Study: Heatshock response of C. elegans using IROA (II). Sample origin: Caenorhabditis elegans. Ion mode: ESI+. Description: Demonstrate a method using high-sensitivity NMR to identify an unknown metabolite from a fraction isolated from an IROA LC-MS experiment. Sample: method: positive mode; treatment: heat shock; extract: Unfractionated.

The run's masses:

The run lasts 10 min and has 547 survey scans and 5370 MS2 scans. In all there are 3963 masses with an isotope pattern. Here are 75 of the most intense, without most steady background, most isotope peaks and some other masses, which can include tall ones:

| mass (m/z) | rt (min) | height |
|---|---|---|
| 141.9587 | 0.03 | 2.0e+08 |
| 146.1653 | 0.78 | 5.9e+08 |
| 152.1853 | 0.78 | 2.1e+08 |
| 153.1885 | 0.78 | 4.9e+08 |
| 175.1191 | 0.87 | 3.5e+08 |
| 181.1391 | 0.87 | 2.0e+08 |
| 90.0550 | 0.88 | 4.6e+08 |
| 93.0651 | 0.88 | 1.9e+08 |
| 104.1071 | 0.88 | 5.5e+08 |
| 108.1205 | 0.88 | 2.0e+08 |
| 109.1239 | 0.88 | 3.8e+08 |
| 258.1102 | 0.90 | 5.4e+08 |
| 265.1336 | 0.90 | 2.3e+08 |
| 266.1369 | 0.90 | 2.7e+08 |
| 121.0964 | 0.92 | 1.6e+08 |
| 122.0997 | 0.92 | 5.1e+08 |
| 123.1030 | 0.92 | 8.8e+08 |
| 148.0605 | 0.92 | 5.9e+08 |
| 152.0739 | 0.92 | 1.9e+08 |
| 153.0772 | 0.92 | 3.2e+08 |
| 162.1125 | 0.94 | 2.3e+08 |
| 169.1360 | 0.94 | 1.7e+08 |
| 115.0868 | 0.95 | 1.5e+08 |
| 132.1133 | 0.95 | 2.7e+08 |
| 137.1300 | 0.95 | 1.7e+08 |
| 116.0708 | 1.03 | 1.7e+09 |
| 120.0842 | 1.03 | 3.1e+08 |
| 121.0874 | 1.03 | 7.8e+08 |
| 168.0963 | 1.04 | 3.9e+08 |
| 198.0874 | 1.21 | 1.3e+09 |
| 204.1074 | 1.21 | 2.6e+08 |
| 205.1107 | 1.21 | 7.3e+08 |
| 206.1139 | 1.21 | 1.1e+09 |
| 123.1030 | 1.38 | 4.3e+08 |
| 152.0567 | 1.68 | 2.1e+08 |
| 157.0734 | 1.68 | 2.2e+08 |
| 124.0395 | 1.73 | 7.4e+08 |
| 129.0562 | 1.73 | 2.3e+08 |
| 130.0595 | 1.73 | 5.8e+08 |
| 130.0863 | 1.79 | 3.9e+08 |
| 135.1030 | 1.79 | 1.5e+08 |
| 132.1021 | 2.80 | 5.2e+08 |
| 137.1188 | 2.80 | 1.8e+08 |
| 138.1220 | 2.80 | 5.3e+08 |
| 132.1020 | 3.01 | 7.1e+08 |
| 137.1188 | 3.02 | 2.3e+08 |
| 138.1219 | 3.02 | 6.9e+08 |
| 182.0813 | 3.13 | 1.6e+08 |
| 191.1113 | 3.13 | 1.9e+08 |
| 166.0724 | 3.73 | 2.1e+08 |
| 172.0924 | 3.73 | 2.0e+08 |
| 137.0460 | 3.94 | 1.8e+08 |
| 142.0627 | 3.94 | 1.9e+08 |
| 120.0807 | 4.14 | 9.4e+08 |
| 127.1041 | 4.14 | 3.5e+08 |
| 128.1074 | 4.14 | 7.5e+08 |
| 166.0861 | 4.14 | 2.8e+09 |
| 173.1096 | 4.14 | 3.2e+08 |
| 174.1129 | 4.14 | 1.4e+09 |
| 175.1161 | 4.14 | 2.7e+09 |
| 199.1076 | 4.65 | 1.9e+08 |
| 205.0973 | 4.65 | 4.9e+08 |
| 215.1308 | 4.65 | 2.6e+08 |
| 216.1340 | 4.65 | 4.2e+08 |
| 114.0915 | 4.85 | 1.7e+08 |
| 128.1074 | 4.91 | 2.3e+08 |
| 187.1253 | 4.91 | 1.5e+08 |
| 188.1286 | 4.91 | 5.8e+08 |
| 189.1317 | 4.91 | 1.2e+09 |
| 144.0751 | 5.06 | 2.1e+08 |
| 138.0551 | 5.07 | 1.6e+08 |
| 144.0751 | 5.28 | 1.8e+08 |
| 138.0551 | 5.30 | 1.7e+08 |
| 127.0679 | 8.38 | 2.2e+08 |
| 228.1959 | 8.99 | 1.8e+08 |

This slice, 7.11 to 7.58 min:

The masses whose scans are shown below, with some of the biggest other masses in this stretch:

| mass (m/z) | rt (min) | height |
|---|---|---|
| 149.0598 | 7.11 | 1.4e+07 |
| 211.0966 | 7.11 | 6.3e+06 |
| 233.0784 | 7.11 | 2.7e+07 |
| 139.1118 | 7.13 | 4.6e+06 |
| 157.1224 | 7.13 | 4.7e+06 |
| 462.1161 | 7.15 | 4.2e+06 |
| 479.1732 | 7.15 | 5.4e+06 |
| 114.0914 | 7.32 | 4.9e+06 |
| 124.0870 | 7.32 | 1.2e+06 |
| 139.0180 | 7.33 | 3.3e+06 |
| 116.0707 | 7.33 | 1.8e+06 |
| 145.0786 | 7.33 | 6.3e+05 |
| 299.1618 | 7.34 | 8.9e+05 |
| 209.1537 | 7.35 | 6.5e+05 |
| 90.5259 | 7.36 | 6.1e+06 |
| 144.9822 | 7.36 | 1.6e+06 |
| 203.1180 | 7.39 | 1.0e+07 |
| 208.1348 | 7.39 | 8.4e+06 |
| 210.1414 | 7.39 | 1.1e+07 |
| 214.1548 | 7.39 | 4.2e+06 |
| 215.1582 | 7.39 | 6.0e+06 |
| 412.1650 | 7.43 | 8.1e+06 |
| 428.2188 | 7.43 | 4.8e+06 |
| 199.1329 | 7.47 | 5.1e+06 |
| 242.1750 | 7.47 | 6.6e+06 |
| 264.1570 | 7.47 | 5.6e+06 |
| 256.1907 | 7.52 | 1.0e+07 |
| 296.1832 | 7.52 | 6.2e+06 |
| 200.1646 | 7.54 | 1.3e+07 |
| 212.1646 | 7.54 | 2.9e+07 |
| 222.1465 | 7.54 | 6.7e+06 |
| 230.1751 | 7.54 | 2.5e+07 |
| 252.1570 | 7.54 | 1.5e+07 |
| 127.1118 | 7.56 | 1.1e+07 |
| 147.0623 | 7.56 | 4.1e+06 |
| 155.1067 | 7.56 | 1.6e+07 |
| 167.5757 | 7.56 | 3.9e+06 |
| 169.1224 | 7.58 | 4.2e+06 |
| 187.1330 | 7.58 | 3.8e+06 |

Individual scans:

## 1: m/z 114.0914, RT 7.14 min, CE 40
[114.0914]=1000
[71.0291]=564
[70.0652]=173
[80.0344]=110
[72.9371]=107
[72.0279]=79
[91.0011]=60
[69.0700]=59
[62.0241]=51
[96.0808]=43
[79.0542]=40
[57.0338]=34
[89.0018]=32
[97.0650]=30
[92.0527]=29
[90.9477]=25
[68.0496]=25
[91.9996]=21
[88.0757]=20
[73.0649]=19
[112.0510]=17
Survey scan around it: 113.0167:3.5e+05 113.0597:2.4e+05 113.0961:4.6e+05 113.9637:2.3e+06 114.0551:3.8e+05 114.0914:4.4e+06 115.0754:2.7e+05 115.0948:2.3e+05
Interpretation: Ion C6H12NO+, likely [M+H]+ of C6H11NO; structure open.

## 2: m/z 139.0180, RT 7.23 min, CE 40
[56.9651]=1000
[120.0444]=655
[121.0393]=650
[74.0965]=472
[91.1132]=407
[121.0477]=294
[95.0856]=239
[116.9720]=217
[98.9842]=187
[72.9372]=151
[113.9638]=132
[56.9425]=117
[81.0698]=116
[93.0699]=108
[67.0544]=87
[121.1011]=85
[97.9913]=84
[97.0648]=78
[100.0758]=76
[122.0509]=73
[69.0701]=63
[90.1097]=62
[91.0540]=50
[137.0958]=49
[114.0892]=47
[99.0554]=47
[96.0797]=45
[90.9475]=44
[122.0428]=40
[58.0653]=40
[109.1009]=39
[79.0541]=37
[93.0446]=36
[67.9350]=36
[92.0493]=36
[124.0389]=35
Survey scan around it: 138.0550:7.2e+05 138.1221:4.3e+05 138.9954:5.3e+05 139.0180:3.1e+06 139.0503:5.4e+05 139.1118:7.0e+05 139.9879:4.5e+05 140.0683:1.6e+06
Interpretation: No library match. No confident formula.

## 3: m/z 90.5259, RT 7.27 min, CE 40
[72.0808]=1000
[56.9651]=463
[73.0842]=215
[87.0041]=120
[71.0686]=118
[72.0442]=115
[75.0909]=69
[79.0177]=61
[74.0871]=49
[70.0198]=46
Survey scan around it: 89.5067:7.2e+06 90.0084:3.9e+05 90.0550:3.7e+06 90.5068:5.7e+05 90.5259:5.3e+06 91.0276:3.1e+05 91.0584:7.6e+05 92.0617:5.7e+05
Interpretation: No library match. No confident formula. The spectrum may be mixed.

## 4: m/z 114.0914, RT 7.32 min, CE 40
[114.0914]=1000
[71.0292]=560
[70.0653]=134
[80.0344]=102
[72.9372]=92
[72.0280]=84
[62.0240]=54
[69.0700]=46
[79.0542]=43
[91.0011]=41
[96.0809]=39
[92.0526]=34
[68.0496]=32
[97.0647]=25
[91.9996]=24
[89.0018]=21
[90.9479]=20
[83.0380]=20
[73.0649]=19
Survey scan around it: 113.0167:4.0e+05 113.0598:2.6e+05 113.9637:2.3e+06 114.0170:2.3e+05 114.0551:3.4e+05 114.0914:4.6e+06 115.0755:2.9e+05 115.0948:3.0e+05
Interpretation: Ion C6H12NO+, likely [M+H]+ of C6H11NO; structure open.

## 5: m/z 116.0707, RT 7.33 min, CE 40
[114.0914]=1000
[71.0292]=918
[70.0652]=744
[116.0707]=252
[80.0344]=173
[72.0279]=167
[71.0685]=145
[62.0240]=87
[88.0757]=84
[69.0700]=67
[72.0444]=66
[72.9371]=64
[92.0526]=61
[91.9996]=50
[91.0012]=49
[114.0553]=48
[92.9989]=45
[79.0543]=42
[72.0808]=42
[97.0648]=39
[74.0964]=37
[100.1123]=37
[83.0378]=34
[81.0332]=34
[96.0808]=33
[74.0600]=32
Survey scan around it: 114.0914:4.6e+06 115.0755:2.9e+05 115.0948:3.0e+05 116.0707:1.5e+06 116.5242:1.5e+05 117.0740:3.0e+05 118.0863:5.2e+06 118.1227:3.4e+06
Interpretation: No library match. No confident formula. Precursor loses CH2O2 to 70.0652. Low-mass fragments fit 88.0757 C4H10NO+, 72.0444 C3H6NO+, 70.0652 C4H8N+, 69.0700 C5H9+. Commonly read as 70.0652 (proline immonium), though other structures fit.

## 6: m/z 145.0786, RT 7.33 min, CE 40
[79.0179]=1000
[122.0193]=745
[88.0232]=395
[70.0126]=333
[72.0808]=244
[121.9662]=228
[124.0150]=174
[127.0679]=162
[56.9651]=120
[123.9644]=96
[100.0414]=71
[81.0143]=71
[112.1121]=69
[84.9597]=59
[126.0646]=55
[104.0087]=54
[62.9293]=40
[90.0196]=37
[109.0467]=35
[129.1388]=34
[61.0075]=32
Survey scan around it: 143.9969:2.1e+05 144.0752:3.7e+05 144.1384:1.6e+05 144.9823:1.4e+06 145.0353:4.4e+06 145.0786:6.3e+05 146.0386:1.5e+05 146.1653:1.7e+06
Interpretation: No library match. No confident formula. Low-mass fragments fit 72.0808 C4H10N+. The spectrum may be mixed.

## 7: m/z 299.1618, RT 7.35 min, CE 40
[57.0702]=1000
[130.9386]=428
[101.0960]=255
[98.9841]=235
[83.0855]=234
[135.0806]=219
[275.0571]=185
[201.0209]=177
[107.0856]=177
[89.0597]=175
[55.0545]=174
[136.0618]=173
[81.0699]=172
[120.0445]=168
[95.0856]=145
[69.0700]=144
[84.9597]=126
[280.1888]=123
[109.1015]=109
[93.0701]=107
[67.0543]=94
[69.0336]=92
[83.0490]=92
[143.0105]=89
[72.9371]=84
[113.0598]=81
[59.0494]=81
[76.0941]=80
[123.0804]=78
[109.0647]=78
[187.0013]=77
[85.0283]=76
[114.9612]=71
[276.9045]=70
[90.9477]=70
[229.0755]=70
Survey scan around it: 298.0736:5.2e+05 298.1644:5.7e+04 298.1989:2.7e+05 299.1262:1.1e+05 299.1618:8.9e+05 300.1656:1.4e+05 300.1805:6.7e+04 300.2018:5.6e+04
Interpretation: [M+H]+ of C12H27O6P; best candidate, uncertain: Bis(2-butoxyethyl) hydrogen phosphate, CCCCOCCOP(=O)(O)OCCOCCCC. Estimated probability 0.60.
Assigned peaks:
- 143.0105 C2H8O5P+
- 135.0806 C9H11O+
- 123.0804 C8H11O+
- 113.0598 C6H9O2+
- 109.1015 C8H13+
- 109.0647 C7H9O+
- 107.0856 C8H11+
- 101.0960 C6H13O+
- 98.9841 H4O4P+
- 95.0856 C7H11+
- 93.0701 C7H9+
- 89.0597 C4H9O2+
- 85.0283 C4H5O2+
- 83.0855 C6H11+
- 83.0490 C5H7O+
- 81.0699 C6H9+
- 69.0700 C5H9+
- 69.0336 C4H5O+
- 67.0543 C5H7+
- 59.0494 C3H7O+
- 57.0702 C4H9+
- 55.0545 C4H7+
Ranked candidates for C12H27O6P [M+H]+:
- Bis(2-butoxyethyl) hydrogen phosphate, CCCCOCCOP(=O)(O)OCCOCCCC 0.60
- other 0.40

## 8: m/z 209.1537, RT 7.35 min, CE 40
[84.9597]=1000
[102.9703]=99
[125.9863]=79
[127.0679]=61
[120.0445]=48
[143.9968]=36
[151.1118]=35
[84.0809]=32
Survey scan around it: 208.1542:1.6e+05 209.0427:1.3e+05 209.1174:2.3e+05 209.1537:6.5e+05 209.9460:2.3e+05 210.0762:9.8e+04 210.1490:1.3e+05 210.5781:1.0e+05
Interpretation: Ion formula probably C13H21O2+. The call may need more than this one scan. Some main peaks are unassigned, so the spectrum may be mixed. The spectrum may be mixed.

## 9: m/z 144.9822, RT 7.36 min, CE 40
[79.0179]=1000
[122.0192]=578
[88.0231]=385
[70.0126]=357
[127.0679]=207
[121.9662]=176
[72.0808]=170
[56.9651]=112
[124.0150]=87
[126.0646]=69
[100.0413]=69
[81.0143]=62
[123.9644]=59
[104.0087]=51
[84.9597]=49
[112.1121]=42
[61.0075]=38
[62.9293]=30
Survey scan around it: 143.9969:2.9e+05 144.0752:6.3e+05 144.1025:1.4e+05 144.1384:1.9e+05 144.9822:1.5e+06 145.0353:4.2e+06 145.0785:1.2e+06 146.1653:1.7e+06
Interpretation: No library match. No confident formula. The spectrum may be mixed.

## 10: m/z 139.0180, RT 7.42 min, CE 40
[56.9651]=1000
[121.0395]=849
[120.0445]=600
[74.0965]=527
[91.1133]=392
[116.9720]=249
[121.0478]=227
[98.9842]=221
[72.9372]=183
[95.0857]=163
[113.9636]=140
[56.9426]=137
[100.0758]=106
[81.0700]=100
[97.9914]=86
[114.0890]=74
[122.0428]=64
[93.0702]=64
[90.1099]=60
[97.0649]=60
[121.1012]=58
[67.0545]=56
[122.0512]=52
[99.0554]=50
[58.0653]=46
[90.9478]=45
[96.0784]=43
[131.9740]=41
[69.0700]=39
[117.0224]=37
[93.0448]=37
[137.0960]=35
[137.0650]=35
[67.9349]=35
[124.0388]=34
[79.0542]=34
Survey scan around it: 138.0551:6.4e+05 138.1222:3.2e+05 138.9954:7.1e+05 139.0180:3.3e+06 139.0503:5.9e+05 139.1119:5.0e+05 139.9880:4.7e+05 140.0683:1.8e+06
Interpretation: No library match. No confident formula.

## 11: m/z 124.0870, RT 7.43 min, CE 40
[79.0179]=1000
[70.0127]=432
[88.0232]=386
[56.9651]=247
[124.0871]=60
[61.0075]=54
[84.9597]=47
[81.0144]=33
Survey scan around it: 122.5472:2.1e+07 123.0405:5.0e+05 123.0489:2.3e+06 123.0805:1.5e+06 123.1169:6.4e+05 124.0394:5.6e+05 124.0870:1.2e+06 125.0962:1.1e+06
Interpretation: Ion formula probably C6H10N3+. The call may need more than this one scan. Some main peaks are unassigned, so the spectrum may be mixed. The spectrum may be mixed.

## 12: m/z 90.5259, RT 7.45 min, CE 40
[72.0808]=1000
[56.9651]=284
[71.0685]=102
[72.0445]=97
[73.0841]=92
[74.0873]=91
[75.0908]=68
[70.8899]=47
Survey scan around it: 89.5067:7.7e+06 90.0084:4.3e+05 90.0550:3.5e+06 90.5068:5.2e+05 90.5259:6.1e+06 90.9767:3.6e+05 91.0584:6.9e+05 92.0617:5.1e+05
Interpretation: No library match. No confident formula. The spectrum may be mixed.

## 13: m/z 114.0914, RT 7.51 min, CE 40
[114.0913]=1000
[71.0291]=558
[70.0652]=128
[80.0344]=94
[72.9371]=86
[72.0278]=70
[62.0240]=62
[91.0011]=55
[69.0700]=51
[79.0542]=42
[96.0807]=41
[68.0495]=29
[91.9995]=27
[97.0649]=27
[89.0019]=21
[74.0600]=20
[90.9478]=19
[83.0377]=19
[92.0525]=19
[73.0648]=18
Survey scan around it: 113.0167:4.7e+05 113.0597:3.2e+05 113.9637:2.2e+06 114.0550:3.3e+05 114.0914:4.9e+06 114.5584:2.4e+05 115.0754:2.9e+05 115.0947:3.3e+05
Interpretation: Ion C6H12NO+, likely [M+H]+ of C6H11NO; structure open.

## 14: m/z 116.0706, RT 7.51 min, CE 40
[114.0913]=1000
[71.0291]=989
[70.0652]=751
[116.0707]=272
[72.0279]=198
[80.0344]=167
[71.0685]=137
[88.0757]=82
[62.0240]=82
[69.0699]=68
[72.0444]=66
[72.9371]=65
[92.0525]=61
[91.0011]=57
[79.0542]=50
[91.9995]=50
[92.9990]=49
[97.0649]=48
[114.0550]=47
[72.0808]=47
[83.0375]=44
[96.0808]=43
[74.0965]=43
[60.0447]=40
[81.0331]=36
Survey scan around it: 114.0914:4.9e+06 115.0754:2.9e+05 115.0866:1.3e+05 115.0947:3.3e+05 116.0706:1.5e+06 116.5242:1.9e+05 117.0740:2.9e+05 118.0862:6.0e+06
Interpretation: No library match. No confident formula. Precursor loses CH2O2 to 70.0652. Low-mass fragments fit 88.0757 C4H10NO+, 72.0444 C3H6NO+, 70.0652 C4H8N+, 69.0699 C5H9+. Commonly read as 70.0652 (proline immonium), though other structures fit.

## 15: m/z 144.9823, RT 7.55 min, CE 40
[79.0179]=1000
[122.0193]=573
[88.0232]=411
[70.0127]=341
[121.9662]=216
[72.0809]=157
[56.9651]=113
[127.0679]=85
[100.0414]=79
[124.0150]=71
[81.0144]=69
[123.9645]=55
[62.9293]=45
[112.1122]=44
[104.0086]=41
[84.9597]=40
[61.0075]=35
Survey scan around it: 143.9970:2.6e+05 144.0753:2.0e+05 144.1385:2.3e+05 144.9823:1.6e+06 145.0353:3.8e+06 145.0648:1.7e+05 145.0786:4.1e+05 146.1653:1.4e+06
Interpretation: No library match. No confident formula. The spectrum may be mixed.

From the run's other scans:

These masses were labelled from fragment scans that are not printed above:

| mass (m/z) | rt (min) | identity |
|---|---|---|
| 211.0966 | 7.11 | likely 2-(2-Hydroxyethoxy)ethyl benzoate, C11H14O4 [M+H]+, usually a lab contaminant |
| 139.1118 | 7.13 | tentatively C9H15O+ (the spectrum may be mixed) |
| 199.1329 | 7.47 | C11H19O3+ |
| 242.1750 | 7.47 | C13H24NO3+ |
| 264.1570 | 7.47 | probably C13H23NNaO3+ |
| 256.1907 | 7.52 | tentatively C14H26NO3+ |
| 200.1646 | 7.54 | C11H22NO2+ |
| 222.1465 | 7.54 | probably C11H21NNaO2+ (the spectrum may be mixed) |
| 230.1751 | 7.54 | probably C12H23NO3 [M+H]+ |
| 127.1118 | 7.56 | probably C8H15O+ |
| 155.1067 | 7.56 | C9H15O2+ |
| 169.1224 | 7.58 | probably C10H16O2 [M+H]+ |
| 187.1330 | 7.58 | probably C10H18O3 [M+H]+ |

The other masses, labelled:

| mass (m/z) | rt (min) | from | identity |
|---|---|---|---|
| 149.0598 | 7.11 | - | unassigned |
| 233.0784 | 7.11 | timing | probably [M+Na]+ of the molecule that gives 211.0966 (likely 2-(2-Hydroxyethoxy)ethyl benzoate), usually a lab contaminant |
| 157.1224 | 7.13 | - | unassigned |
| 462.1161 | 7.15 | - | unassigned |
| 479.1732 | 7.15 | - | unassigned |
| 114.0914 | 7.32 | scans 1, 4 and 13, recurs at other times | probably C6H11NO [M+H]+ (perhaps background, or a peak's tail) |
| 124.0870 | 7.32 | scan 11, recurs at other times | tentatively C6H10N3+ (the spectrum may be mixed) (perhaps background, or a peak's tail) |
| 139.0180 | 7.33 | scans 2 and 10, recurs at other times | unassigned (perhaps background, or a peak's tail) |
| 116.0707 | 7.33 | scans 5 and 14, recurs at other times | unassigned (perhaps background, or a peak's tail) |
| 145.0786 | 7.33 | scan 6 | unassigned |
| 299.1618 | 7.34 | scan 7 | tentatively Bis(2-butoxyethyl) hydrogen phosphate, C12H27O6P [M+H]+, usually a lab contaminant |
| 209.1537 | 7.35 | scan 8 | tentatively C13H21O2+ (the spectrum may be mixed) |
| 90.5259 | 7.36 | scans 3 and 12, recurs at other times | unassigned (perhaps background, or a peak's tail) |
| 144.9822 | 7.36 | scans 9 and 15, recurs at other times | unassigned (perhaps background, or a peak's tail) |
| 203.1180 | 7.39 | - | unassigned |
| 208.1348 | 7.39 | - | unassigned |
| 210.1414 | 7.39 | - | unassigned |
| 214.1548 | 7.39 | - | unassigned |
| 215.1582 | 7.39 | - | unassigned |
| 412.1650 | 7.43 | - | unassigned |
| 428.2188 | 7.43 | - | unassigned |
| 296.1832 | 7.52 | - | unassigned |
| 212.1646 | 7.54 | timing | probably [M+H-H2O]+ of the molecule that gives 230.1751 (C12H23NO3) |
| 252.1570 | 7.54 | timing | probably [M+Na]+ of the molecule that gives 230.1751 (C12H23NO3) |
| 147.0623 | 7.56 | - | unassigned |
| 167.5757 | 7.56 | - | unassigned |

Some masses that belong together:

- At 7.11 min, 2 masses probably come from one molecule, likely 2-(2-Hydroxyethoxy)ethyl benzoate (C11H14O4), usually a lab contaminant: 211.0966 [M+H]+ and 233.0784 [M+Na]+.
- At 7.54 min, 3 masses probably come from one molecule, C12H23NO3: 230.1751 [M+H]+, 252.1570 [M+Na]+ and 212.1646 [M+H-H2O]+.